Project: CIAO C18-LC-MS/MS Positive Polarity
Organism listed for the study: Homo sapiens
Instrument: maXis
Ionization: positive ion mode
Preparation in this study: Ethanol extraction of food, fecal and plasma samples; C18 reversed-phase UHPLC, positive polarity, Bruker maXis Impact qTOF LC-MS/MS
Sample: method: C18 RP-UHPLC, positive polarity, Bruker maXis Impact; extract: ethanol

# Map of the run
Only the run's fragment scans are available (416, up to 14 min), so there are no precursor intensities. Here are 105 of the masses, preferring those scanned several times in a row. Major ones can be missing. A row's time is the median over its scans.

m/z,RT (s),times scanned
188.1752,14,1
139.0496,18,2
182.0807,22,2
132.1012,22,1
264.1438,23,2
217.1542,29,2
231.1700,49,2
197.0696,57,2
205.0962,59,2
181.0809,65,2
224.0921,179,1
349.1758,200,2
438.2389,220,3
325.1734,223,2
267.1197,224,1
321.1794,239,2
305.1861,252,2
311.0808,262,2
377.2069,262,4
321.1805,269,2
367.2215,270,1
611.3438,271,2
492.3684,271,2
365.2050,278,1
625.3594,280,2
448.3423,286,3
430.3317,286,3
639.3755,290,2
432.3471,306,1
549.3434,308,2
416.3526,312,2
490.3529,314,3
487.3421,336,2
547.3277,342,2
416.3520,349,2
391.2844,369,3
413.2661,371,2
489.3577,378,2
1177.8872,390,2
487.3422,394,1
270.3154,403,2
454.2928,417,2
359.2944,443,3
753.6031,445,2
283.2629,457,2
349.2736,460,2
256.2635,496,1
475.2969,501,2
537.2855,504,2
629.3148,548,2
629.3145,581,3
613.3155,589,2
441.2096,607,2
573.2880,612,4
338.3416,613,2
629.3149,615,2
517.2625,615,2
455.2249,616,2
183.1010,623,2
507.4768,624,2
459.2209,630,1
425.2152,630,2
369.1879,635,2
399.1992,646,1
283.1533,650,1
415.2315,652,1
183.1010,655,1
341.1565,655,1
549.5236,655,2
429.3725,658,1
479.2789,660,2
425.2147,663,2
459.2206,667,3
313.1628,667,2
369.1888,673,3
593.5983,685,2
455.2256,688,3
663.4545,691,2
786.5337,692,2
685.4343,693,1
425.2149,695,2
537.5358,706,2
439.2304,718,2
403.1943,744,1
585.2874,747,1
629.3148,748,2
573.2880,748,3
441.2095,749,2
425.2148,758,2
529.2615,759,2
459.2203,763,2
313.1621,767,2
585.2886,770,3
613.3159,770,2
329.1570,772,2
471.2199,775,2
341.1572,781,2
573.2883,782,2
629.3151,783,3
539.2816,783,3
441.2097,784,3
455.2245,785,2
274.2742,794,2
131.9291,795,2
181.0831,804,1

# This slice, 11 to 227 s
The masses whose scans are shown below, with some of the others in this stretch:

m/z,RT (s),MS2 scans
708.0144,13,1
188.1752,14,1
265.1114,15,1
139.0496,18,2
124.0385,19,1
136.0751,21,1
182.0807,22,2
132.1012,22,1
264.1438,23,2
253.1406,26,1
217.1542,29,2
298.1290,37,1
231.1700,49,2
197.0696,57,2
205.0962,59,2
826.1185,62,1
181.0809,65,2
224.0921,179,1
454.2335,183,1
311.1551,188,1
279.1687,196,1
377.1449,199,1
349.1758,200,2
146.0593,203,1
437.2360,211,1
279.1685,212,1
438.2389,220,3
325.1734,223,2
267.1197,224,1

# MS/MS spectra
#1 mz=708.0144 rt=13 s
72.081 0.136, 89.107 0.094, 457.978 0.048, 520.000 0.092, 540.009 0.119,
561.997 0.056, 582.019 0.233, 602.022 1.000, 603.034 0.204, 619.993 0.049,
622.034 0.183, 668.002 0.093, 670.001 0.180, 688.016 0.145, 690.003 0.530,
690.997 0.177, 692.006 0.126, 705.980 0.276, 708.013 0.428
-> Neutral losses: H2O to 690.003. Low-mass fragments fit 89.107 C4H13N2+, 72.081 C4H10N+.

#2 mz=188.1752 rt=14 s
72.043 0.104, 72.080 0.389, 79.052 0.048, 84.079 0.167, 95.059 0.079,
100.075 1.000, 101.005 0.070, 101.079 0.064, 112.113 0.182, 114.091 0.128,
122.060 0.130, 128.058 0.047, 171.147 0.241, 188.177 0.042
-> Tentatively N1-Acetylspermidine, CC(=O)NCCCNCCCCN or a related isomer (C9H21N3O, [M+H]+). A better scan would help confirm this. Confidence 0.54.
Annotated peaks:
  114.091 = C6H12NO+ loss of C3H10N2
  112.113 = C7H14N+ loss of C2H8N2O
  100.075 = C5H10NO+ loss of C4H12N2
  72.080 = C4H10N+
Chance of each structure for C9H21N3O [M+H]+:
  N1-Acetylspermidine, CC(=O)NCCCNCCCCN: 10%
  something else: 90%

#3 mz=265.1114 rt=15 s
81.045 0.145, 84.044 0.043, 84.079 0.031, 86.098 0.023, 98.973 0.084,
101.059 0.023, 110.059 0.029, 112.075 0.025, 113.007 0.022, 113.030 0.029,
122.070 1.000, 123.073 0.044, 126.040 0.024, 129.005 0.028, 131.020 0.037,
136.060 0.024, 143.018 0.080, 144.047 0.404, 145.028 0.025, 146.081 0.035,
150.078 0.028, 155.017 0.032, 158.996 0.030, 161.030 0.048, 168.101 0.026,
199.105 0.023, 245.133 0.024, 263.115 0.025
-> Tentative composition C12H17N4OS+. Confidence 0.80.
Annotated peaks:
  144.047 = C6H10NOS+
  122.070 = C6H8N3+
  84.044 = C4H6NO+
  81.045 = C4H5N2+

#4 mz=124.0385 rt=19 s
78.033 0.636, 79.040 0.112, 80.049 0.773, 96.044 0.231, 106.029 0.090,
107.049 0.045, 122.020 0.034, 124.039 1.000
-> [M+H]+ of C6H5NO2, probably nicotinic acid, O=C(O)c1cccnc1. Confidence 0.89. Likely class: Pyridines and derivatives.
Annotated peaks:
  124.039 = C6H6NO2+ precursor
  106.029 = C6H4NO+ loss of H2O
  96.044 = C5H6NO+ loss of CO
  80.049 = C5H6N+ loss of CO2
  78.033 = C5H4N+ loss of CH2O2
Chance of each structure for C6H5NO2 [M+H]+:
  nicotinic acid, O=C(O)c1cccnc1: 89%
  something else: 11%

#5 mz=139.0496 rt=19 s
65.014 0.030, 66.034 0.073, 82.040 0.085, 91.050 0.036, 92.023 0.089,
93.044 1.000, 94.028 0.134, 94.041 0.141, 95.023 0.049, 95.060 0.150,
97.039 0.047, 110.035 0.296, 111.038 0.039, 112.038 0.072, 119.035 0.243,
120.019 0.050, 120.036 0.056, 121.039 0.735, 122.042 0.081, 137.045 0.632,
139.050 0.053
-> [M+H]+ of C6H6N2O2, probably Urocanic acid, O=C(O)C=Cc1cnc[nH]1. Confidence 0.83. Likely class: Azoles.
Annotated peaks:
  121.039 = C6H5N2O+ loss of H2O
  97.039 = C4H5N2O+ loss of C2H2O
  95.060 = C5H7N2+ loss of CO2
  95.023 = C4H3N2O+ loss of C2H4O
  94.028 = C5H4NO+ loss of CH3NO
  93.044 = C5H5N2+ loss of CH2O2
  66.034 = C4H4N+ loss of C2H3NO2
Chance of each structure for C6H6N2O2 [M+H]+:
  Urocanic acid, O=C(O)C=Cc1cnc[nH]1: 83%
  2-(1H-pyrimidin-6-ylidene)acetic acid, O=C(O)C=C1C=CN=CN1: 6%
  something else: 11%

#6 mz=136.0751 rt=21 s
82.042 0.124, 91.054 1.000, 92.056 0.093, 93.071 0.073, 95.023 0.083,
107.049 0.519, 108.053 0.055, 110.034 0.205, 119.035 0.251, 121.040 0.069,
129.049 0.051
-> The ion is C8H10NO+. May be an in-source fragment. Confidence 1.00.
Annotated peaks:
  107.049 = C7H7O+ loss of CH3N
  91.054 = C7H7+ loss of CH3NO

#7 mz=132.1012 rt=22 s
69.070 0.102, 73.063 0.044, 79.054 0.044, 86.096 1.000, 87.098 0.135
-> Tentatively Leucine, CC(C)CC(N)C(=O)O or a related isomer (C6H13NO2, [M+H]+). Confidence 0.55. Likely class: Carboxylic acids and derivatives.
Annotated peaks:
  86.096 = C5H12N+ loss of CH2O2
  79.054 = C6H7+ loss of 2 H2O + NH3
  69.070 = C5H9+ loss of CH5NO2

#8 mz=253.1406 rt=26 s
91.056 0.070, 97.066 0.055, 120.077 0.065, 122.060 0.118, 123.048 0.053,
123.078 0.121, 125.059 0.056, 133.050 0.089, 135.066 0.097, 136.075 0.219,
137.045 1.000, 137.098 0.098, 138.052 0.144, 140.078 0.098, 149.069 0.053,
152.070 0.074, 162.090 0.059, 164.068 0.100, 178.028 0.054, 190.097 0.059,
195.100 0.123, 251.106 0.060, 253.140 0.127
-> Tentative composition C12H22NaO4+. The call may need more than this one scan. Much of the strong signal is not assigned to this ion.

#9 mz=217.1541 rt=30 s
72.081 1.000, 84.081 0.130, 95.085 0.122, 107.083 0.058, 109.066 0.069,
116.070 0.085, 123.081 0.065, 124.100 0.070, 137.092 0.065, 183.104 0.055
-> Ion C10H21N2O3+, likely [M+H]+ of C10H20N2O3; structure open. Confidence 0.92. Likely class: Carboxylic acids and derivatives.
Annotated peaks:
  137.092 = C4H13N2O3+ loss of C6H8
  116.070 = C5H10NO2+
  95.085 = C7H11+
  84.081 = C5H10N+
  72.081 = C4H10N+
Chance of each structure for C10H20N2O3 [M+H]+:
  Valylvaline, CC(C)C(N)C(=O)NC(C(=O)O)C(C)C: 16%
  something else: 84%

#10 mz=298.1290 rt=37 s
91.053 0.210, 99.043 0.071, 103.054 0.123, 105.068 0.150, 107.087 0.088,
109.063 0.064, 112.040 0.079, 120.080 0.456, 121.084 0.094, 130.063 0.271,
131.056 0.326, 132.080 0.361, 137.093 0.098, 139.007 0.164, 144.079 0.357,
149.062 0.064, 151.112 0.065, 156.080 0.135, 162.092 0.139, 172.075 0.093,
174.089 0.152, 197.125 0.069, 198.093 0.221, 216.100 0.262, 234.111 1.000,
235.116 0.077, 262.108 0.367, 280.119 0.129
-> Neutral losses: CH2O2 + H2O to 234.111. Low-mass fragments fit 156.080 C11H10N+, 144.079 C10H10N+, 132.080 C9H10N+, 120.080 C8H10N+, 112.040 C5H6NO2+, 103.054 C8H7+, 91.053 C7H7+. Commonly read as 120.080 (phenylalanine immonium), 91.053 (benzyl or tropylium), though other structures fit.

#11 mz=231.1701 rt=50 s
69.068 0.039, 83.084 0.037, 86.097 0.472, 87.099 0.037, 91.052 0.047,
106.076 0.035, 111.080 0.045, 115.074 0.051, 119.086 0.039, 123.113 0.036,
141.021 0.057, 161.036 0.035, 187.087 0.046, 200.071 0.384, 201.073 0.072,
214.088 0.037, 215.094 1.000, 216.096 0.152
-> The ion is C11H23N2O3+. A better scan would help confirm this. Much of the strong signal is not assigned to this ion.

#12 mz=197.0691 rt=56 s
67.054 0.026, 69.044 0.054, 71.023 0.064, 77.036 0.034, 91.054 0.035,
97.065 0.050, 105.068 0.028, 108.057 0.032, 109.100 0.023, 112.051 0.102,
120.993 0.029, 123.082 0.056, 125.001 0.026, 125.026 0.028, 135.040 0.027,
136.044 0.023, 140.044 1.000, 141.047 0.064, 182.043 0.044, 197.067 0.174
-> Low-mass fragments fit 71.023 C2H3N2O+, 69.044 C3H5N2+.

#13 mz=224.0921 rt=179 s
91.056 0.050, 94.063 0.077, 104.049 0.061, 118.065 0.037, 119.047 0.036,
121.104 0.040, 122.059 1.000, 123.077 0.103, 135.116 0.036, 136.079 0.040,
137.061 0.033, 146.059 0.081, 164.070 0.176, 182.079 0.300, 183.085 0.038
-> Tentative composition C11H14NO4+. The call may need more than this one scan. Confidence 0.71.
Annotated peaks:
  182.079 = C9H12NO3+ loss of C2H2O
  164.070 = C9H10NO2+ loss of C2H4O2
  146.059 = C9H8NO+ loss of C2H6O3
  122.059 = C7H8NO+
  104.049 = C7H6N+

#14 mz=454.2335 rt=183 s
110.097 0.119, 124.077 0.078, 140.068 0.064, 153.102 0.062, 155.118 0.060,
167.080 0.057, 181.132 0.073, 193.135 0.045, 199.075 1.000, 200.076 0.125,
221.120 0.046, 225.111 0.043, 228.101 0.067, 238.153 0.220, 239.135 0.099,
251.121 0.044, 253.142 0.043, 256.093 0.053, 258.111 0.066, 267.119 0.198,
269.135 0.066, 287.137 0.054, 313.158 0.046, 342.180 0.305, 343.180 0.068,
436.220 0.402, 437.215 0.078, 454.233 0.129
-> Tentative composition C25H32N3O5+. Another ion of the same compound would help confirm this. Confidence 0.70.
Annotated peaks:
  454.233 = C25H32N3O5+ precursor
  436.220 = C25H30N3O4+ loss of H2O
  342.180 = C19H24N3O3+
  313.158 = C23H21O+
  287.137 = C16H19N2O3+
  267.119 = C12H17N3O4+•
  258.111 = C15H16NO3+
  256.093 = C10H14N3O5+
  253.142 = C14H21O4+
  238.153 = C12H20N3O2+
  228.101 = C14H14NO2+
  225.111 = C12H17O4+
  199.075 = C13H11O2+
  181.132 = C10H17N2O+
  167.080 = C8H11N2O2+
  155.118 = C8H15N2O+
  153.102 = C8H13N2O+

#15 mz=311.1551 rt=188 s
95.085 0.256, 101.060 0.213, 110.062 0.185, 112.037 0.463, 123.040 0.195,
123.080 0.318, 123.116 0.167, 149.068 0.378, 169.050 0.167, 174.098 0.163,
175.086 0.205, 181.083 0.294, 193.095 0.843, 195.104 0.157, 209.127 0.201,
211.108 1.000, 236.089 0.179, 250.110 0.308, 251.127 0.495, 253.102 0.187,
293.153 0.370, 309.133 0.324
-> Low-mass fragments fit 101.060 C5H9O2+, 95.085 C7H11+.

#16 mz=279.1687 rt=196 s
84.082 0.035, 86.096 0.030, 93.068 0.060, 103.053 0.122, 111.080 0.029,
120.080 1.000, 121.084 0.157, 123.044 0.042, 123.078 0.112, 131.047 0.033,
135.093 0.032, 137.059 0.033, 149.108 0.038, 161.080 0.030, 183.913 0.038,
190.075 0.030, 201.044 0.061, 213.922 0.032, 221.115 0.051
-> Tentatively 2-[[(2S)-2-amino-3-phenylpropanoyl]amino]hexanoic acid, CCCCC(NC(=O)C(N)Cc1ccccc1)C(=O)O or a related isomer (C15H22N2O3, [M+H]+). Confidence 0.52. Likely class: Carboxylic acids and derivatives. A better scan would help confirm this.
Annotated peaks:
  120.080 = C8H10N+
  103.053 = C8H7+

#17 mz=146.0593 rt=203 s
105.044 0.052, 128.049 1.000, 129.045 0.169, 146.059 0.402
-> Tentative composition C9H8NO+. A better scan would help confirm this. Confidence 0.53.
Annotated peaks:
  146.059 = C9H8NO+ precursor
  128.049 = C9H6N+ loss of H2O

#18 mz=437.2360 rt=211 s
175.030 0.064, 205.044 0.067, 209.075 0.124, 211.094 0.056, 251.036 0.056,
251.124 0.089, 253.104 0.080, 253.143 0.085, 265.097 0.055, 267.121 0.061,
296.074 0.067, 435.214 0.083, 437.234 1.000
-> The ion is C18H38NaO10+. Another ion of the same compound would help confirm this.

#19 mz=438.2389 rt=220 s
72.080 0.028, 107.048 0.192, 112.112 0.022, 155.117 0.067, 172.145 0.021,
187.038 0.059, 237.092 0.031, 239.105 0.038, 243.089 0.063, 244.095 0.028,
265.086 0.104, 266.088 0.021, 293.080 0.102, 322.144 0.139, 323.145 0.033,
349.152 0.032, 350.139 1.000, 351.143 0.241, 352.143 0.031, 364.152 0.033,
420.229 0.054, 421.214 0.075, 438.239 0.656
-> [M+H]+ of C25H31N3O4; best candidate, uncertain: Lunarine, O=C1CCC23C=CC(=O)NCCCCNCCCNC(=O)C=Cc4ccc(c2c4)OC3C1. Confidence 0.52.
Annotated peaks:
  438.239 = C25H32N3O4+ precursor
  350.139 = C21H20NO4+ loss of C4H12N2
  322.144 = C20H20NO3+
  293.080 = C18H13O4+
  265.086 = C17H13O3+
  187.038 = C11H7O3+
  155.117 = C8H15N2O+
  107.048 = C7H7O+
Chance of each structure for C25H31N3O4 [M+H]+:
  Lunarine, O=C1CCC23C=CC(=O)NCCCCNCCCNC(=O)C=Cc4ccc(c2c4)OC3C1: 52%
  O=C1CCC23C=CC(=O)NCCCNCCCCNC(=O)C=Cc4ccc(c2c4)OC3C1: 7%
  something else: 41%

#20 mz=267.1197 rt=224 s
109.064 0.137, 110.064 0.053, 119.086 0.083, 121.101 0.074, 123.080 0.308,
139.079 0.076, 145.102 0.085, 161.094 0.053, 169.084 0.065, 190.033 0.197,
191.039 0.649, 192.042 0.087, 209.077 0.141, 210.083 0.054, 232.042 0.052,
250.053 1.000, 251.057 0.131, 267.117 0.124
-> No annotation.

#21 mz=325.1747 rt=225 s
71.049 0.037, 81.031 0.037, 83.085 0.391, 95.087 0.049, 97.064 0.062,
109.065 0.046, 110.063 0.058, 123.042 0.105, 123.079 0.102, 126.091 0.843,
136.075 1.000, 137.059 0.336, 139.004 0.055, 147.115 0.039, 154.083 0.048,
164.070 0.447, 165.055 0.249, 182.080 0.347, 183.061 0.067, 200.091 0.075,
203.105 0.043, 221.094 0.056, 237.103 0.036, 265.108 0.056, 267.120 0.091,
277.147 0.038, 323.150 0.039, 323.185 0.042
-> Tentative composition C16H25N2O5+. The call may need more than this one scan. Confidence 0.67.
Annotated peaks:
  203.105 = C13H15O2+
  200.091 = C9H14NO4+
  182.080 = C9H12NO3+
  165.055 = C9H9O3+
  164.070 = C9H10NO2+
  136.075 = C8H10NO+
  126.091 = C7H12NO+
  97.064 = C6H9O+
  83.085 = C6H11+

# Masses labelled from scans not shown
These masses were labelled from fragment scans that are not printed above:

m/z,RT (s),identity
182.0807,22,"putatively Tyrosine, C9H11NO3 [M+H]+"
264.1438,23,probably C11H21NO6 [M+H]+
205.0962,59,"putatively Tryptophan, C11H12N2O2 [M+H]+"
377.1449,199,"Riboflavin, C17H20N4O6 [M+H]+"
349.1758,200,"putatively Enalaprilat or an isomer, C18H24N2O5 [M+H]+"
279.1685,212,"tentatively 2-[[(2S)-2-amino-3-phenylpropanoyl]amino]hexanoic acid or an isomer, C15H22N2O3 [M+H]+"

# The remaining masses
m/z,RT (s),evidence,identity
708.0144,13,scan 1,unlabelled
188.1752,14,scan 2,"tentatively N1-Acetylspermidine or an isomer, C9H21N3O [M+H]+"
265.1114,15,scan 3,tentatively C12H17N4OS+
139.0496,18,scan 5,"likely Urocanic acid, C6H6N2O2 [M+H]+"
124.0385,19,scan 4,"likely nicotinic acid, C6H5NO2 [M+H]+"
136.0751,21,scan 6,C8H10NO+
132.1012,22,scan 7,"tentatively Leucine or an isomer, C6H13NO2 [M+H]+"
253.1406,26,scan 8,tentatively C12H22NaO4+ (the spectrum may be mixed)
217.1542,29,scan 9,probably C10H20N2O3 [M+H]+
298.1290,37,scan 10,unlabelled
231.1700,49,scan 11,probably C11H23N2O3+ (the spectrum may be mixed)
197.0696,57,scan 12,unlabelled
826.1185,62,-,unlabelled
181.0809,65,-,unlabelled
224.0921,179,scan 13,tentatively C11H14NO4+
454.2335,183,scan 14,tentatively C25H32N3O5+
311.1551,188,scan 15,unlabelled
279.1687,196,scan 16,"tentatively 2-[[(2S)-2-amino-3-phenylpropanoyl]amino]hexanoic acid or an isomer, C15H22N2O3 [M+H]+"
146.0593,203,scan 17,tentatively C9H8NO+
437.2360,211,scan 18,probably C18H38NaO10+
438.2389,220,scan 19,"tentatively Lunarine, C25H31N3O4 [M+H]+"
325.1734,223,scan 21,tentatively C16H25N2O5+
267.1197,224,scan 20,unlabelled